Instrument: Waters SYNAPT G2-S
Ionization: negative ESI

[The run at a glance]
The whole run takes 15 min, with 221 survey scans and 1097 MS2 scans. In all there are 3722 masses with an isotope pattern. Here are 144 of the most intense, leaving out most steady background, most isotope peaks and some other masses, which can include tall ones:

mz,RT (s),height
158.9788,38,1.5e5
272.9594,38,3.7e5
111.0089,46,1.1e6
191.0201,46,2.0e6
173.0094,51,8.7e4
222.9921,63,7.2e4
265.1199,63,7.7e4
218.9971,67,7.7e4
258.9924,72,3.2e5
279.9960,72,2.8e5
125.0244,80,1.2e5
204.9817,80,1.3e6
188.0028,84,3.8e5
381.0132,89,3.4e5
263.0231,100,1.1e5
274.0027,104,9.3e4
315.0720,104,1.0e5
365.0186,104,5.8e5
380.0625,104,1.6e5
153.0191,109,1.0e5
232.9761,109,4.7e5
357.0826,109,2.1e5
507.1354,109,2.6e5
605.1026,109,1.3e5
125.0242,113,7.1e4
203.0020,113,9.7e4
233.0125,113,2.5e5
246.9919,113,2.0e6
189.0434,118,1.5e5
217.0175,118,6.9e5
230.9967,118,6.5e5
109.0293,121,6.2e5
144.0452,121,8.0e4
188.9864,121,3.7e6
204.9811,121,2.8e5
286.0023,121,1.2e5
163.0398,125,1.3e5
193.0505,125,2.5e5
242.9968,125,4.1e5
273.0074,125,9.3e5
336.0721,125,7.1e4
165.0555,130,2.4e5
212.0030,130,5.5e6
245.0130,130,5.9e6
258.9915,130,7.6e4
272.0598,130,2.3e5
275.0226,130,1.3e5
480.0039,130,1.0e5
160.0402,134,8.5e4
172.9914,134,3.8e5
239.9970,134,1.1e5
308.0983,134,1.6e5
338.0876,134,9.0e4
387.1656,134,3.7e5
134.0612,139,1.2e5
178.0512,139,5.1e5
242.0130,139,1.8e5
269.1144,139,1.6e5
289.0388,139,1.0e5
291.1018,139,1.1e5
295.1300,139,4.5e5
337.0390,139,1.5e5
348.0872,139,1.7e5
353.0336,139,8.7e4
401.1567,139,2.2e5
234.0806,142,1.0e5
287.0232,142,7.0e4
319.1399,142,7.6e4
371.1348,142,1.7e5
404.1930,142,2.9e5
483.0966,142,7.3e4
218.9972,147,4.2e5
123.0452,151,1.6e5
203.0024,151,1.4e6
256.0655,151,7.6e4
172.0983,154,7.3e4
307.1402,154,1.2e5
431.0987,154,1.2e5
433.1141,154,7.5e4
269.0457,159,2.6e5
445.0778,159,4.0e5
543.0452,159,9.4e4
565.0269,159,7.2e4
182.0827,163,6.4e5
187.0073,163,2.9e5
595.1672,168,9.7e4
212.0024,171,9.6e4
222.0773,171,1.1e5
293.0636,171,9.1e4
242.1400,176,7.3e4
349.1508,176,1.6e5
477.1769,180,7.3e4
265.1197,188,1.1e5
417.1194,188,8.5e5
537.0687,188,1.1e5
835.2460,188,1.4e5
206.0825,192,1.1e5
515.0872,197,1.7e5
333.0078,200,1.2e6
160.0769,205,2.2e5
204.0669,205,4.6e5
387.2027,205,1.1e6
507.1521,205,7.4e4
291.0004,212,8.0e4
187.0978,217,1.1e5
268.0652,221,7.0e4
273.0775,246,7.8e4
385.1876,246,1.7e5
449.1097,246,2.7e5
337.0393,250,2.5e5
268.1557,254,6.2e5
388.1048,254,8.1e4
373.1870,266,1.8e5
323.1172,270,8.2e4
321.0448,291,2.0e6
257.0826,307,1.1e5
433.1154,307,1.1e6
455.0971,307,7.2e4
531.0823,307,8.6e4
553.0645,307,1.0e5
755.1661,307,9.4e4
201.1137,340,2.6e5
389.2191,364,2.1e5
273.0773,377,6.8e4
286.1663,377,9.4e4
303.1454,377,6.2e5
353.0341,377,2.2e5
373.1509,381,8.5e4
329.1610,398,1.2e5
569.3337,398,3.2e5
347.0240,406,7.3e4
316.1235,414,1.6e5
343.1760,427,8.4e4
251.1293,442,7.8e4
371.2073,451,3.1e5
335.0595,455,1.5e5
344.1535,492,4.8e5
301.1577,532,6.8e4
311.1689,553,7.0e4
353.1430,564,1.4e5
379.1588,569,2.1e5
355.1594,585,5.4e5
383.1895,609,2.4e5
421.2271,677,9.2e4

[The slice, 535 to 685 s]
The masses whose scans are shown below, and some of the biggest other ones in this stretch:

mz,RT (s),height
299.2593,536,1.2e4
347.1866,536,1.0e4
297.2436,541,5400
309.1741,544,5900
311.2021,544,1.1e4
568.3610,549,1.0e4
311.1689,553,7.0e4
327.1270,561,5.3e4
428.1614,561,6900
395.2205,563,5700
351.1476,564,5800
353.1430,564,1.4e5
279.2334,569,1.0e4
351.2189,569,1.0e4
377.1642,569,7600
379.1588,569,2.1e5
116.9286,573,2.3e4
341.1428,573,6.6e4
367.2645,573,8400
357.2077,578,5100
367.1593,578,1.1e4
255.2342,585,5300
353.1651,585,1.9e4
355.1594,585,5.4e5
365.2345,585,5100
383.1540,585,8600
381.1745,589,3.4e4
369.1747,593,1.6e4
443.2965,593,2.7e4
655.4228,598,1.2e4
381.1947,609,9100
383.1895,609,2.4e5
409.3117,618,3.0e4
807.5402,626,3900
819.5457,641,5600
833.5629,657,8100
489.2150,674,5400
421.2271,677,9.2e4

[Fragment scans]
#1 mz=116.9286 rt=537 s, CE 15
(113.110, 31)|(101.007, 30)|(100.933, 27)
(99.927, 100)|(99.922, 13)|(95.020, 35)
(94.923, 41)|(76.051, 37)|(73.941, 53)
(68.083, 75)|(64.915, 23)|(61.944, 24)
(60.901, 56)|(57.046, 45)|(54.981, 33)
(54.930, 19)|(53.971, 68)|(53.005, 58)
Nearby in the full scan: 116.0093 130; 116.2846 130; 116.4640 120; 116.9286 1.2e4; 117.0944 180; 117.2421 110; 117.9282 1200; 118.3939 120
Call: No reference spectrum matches. No formula scored well.

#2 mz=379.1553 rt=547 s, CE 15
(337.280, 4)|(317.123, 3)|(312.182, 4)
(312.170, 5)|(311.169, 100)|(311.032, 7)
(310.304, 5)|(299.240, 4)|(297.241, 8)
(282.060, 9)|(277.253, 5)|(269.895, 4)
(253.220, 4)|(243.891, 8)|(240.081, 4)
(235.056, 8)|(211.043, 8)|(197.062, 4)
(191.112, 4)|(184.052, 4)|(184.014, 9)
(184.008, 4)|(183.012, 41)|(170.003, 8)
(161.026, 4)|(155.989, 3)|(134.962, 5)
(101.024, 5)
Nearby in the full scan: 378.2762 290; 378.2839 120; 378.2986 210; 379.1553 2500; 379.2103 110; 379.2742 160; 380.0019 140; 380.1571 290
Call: Ion C18H28NaO5S-, likely [M-H+HCOONa]- of C17H28O3S; structure open. This ion alone may not settle the call. Estimated probability 0.70.
Peaks: 101.024 C4H5O3-; 183.012 C8H7O3S-; 211.043 C10H11O3S-

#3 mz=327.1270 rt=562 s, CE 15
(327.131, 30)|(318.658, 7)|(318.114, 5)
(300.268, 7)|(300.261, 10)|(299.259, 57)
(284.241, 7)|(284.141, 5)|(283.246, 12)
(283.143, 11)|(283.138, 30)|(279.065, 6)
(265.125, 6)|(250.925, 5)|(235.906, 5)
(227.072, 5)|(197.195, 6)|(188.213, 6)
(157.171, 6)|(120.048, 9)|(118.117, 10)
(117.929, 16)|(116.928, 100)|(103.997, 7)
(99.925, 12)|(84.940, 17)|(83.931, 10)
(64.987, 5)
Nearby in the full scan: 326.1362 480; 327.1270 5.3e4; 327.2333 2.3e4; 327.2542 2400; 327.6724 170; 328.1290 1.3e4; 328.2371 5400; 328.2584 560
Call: Probably not a sample metabolite as such: iron adduct ion, FeC15H27O4-. A better scan would help confirm this. Estimated probability 0.75.

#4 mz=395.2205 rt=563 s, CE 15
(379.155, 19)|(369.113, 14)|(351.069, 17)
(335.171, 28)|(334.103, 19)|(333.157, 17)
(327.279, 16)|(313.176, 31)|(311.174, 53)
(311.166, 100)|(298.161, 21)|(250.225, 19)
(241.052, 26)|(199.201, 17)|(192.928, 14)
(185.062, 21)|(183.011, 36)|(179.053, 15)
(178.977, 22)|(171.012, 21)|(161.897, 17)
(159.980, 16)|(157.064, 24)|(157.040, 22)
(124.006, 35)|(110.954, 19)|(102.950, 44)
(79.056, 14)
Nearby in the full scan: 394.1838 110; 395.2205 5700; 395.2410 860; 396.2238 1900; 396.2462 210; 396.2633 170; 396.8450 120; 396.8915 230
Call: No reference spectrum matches. No formula scored well.

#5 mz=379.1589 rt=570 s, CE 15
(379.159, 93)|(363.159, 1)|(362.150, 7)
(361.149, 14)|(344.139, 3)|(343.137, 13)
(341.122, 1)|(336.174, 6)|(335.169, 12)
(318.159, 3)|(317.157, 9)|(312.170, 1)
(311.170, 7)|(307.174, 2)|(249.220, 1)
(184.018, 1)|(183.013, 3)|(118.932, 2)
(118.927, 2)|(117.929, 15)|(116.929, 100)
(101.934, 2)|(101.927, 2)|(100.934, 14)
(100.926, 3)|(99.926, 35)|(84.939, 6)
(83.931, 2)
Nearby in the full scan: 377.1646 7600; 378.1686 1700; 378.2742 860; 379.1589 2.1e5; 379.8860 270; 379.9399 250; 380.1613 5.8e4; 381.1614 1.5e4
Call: Likely metal adduct ion. Estimated probability 0.55.

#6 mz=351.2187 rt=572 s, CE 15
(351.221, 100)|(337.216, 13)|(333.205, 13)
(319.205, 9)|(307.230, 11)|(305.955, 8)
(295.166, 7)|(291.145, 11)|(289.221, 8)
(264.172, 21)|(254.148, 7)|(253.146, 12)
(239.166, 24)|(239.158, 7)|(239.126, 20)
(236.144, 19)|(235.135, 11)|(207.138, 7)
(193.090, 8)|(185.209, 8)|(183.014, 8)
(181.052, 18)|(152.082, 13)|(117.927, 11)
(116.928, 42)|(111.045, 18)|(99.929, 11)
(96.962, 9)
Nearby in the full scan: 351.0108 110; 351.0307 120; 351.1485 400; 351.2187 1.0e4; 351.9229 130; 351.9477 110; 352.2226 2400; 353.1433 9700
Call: Ion formula probably C20H31O5-.

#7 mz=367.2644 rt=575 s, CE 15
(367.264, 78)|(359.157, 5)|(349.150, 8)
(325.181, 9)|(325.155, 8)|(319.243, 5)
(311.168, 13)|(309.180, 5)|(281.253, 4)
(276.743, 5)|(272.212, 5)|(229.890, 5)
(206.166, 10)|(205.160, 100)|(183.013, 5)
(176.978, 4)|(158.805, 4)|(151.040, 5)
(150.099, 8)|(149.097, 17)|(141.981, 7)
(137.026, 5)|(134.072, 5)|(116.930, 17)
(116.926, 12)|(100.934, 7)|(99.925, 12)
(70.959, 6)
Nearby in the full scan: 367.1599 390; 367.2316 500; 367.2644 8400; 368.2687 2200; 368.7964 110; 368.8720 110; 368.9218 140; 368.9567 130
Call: Ion formula probably C25H35O2-. Estimated probability 0.79.
Peaks: 149.097 C10H13O-; 205.160 C14H21O-; 319.243 C24H31- (CH4O2 lost); 367.264 C25H35O2- precursor

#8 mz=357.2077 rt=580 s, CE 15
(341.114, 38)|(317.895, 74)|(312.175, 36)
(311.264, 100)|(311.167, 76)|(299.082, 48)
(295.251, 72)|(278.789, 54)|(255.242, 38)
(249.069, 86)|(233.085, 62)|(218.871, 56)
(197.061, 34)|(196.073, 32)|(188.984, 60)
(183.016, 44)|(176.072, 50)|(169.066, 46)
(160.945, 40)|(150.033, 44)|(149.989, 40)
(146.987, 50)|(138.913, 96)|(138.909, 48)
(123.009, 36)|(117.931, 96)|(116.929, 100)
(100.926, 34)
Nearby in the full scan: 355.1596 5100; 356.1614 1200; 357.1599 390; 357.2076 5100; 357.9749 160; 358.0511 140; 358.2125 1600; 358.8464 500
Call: Ion formula probably C22H29O4-. Some main peaks are unassigned, so the spectrum may be mixed.

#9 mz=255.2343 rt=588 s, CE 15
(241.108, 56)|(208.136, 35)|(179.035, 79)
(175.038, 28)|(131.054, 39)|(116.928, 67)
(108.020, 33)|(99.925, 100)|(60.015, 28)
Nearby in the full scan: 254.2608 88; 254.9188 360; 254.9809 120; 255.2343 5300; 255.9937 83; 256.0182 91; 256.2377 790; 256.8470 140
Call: Ion formula probably C16H31O2-. A better scan would help confirm this. Some main peaks are unassigned, so the spectrum may be mixed.

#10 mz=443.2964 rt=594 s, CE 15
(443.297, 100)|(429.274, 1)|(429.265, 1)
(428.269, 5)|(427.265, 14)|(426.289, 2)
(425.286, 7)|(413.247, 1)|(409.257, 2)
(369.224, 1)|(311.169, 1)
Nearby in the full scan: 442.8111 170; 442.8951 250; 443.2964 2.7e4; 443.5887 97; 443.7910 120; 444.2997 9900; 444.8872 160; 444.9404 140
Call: Ion C31H39O2-, likely [M-H]- of C31H40O2; structure open. Estimated probability 0.94.
Peaks: 409.257 C30H33O-; 413.247 C29H33O2- (C2H6 lost); 425.286 C31H37O- (H2O lost); 427.265 C30H35O2- (CH4 lost); 443.297 C31H39O2- precursor
Chance of each structure for C31H40O2 [M-H]-: 0.13 Cc1cc(-c2cc(C(C)(C)C)cc(C(C)(C)C)c2)c(O)c(-c2cc(C(C)(C)C)ccc2O)c1; 0.87 something else

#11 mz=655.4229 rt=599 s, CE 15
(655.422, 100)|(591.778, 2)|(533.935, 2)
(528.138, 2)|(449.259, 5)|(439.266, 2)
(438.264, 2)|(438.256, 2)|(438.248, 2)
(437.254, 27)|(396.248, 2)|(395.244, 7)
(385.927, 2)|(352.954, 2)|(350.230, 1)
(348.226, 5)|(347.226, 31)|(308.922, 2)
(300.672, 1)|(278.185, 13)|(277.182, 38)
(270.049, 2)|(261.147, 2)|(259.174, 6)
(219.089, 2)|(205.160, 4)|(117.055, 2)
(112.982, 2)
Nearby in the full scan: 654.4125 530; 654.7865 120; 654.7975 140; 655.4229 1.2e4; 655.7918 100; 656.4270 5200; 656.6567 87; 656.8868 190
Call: Tentatively CC(C)(C)c1cc(CCC(=O)OCC(CO)(CO)COC(=O)CCc2cc(C(C)(C)C)c(O)c(C(C)(C)C)c2)cc(C(C)(C)C)c1O (C39H60O8, [M-H]-). Estimated probability 0.60. Likely class: Benzene and substituted derivatives.
Peaks: 117.055 C5H9O3-; 205.160 C14H21O-; 219.089 C9H15O6-; 277.182 C17H25O3-; 347.226 C21H31O4-; 395.244 C22H35O6-; 437.254 C24H37O7-; 439.266 C24H39O7-; 449.259 C25H37O7-; 655.422 C39H59O8- precursor
Chance of each structure for C39H60O8 [M-H]-: 0.60 CC(C)(C)c1cc(CCC(=O)OCC(CO)(CO)COC(=O)CCc2cc(C(C)(C)C)c(O)c(C(C)(C)C)c2)cc(C(C)(C)C)c1O; 0.40 something else

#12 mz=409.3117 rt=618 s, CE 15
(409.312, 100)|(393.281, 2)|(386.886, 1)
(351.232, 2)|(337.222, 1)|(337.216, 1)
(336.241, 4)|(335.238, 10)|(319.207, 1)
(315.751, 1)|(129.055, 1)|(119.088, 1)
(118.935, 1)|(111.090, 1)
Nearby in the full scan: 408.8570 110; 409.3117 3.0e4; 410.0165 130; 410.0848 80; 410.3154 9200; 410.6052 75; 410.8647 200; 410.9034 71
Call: Tentatively the lipid FA 28:7 (C28H42O2, [M-H]-). Estimated probability 0.64.
Peaks: 335.238 C24H31O- (C4H10O lost); 337.216 C23H29O2- (C5H12 lost); 351.232 C24H31O2- (C4H10 lost); 393.281 C27H37O2- (CH4 lost); 409.312 C28H41O2- precursor

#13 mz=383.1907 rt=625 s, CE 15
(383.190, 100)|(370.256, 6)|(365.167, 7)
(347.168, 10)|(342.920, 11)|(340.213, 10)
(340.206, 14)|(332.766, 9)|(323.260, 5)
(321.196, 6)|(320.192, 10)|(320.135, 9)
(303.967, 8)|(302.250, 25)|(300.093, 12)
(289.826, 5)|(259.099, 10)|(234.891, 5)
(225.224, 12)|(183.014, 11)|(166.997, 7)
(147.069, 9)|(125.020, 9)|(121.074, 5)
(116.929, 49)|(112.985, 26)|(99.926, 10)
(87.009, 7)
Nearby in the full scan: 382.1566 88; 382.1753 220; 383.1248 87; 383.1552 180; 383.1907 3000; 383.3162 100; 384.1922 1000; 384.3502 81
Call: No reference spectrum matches. No formula scored well. Losses from the precursor: 2 H2O to 347.168.

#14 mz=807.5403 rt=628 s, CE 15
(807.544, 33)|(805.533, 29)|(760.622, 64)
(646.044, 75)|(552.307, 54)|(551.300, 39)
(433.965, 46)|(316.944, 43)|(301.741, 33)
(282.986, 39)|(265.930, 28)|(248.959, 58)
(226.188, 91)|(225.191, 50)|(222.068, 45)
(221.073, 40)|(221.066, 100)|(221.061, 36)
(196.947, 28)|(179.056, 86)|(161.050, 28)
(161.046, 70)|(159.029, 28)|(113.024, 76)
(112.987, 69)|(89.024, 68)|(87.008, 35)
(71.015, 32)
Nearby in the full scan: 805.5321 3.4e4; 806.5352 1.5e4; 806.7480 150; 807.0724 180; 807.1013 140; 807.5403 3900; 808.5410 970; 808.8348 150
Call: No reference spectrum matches. No formula scored well.

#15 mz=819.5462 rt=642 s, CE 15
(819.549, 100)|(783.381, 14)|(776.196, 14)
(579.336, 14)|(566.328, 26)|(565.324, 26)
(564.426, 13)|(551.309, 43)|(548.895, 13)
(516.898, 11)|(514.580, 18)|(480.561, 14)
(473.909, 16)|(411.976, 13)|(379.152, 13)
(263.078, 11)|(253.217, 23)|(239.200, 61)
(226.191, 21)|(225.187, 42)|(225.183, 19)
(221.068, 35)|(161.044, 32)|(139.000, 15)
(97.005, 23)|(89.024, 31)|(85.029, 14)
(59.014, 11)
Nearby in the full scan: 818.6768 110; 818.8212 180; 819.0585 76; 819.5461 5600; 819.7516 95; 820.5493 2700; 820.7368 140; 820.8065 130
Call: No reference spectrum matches. No formula scored well.

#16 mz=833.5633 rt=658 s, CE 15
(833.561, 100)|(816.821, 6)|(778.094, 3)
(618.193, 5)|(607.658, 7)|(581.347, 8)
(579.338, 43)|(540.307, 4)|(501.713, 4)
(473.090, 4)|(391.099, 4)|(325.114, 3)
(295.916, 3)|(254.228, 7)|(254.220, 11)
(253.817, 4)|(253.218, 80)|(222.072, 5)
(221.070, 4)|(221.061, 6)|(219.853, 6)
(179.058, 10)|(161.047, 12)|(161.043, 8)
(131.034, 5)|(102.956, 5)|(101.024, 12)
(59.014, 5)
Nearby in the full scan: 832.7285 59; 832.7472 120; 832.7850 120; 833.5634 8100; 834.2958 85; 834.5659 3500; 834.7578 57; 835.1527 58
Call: Ion formula probably C44H81O14-. Estimated probability 0.54.
Peaks: 59.014 C2H3O2-; 101.024 C4H5O3-; 131.034 C5H7O4-; 161.047 C6H9O5-; 179.058 C6H11O6-; 221.061 C15H9O2-; 253.218 C16H29O2-; 325.114 C12H21O10-; 579.338 C28H51O12-; 833.561 C44H81O14- precursor

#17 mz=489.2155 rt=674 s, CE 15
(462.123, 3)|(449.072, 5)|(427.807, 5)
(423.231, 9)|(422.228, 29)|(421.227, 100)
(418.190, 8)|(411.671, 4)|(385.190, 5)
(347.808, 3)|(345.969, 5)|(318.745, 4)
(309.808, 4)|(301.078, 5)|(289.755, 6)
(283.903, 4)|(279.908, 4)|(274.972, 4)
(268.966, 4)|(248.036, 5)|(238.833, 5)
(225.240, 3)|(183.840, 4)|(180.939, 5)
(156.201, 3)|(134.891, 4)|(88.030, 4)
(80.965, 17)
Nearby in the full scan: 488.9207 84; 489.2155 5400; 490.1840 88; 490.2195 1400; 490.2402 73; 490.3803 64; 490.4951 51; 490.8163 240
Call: Ion C21H38NaO9S-, likely [M-H+HCOONa]- of C20H38O7S; structure open. This ion alone may not settle the call. Estimated probability 0.90.
Peaks: 80.965 HO3S-

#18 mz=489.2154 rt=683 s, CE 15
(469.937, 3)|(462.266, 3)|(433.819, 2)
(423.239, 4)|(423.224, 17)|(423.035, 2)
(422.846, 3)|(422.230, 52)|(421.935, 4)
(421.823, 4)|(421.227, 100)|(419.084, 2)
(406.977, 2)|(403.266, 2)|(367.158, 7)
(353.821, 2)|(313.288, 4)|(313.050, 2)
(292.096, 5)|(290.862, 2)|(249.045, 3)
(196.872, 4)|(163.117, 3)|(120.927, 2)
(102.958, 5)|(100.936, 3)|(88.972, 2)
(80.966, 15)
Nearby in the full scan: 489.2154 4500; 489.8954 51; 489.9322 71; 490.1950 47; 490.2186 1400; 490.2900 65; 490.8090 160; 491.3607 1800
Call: Ion C21H38NaO9S-, likely [M-H+HCOONa]- of C20H38O7S; structure open. This ion alone may not settle the call. Estimated probability 0.91.
Peaks: 80.966 HO3S-; 423.239 C21H36NaO7- (H2O2S lost)

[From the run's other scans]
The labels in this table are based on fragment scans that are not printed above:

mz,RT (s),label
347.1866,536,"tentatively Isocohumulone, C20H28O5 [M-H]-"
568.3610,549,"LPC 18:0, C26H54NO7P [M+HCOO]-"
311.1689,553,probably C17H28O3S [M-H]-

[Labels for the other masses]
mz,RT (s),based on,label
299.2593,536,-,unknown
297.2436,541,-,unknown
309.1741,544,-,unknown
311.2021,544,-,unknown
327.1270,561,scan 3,probably an iron adduct ion
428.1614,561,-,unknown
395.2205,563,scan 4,unknown
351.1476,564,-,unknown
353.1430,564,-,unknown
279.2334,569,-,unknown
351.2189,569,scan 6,tentatively C20H31O5-
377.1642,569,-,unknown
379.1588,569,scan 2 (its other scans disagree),probably C17H28O3S [M-H+HCOONa]-
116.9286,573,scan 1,unknown
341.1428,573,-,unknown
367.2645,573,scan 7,tentatively C25H35O2-
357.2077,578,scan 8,tentatively C22H29O4- (the spectrum may be mixed)
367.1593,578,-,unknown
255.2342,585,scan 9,tentatively C16H31O2- (the spectrum may be mixed)
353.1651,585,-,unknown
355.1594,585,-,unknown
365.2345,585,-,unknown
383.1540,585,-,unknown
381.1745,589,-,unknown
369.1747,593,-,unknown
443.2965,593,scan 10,probably C31H40O2 [M-H]-
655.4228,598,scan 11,"tentatively CC(C)(C)c1cc(CCC(=O)OCC(CO)(CO)COC(=O)CCc2cc(C(C)(C)C)c(O)c(C(C)(C)C)c2)cc(C(C)(C)C)c1O, C39H60O8 [M-H]-, usually a lab contaminant"
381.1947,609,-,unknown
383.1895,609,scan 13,unknown
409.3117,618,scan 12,"tentatively FA 28:7, C28H42O2 [M-H]-"
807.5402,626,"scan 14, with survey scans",probably an isotope peak of 805.5320
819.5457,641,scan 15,unknown
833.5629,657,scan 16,tentatively C44H81O14-
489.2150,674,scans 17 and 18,probably C20H38O7S [M-H+HCOONa]-
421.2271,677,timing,probably [M-H]- of the molecule that gives 489.2150 (C20H38O7S)

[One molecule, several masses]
- At 674 s, 2 masses probably come from one molecule, C20H38O7S: 489.2150 [M-H+HCOONa]- and 421.2271 [M-H]-.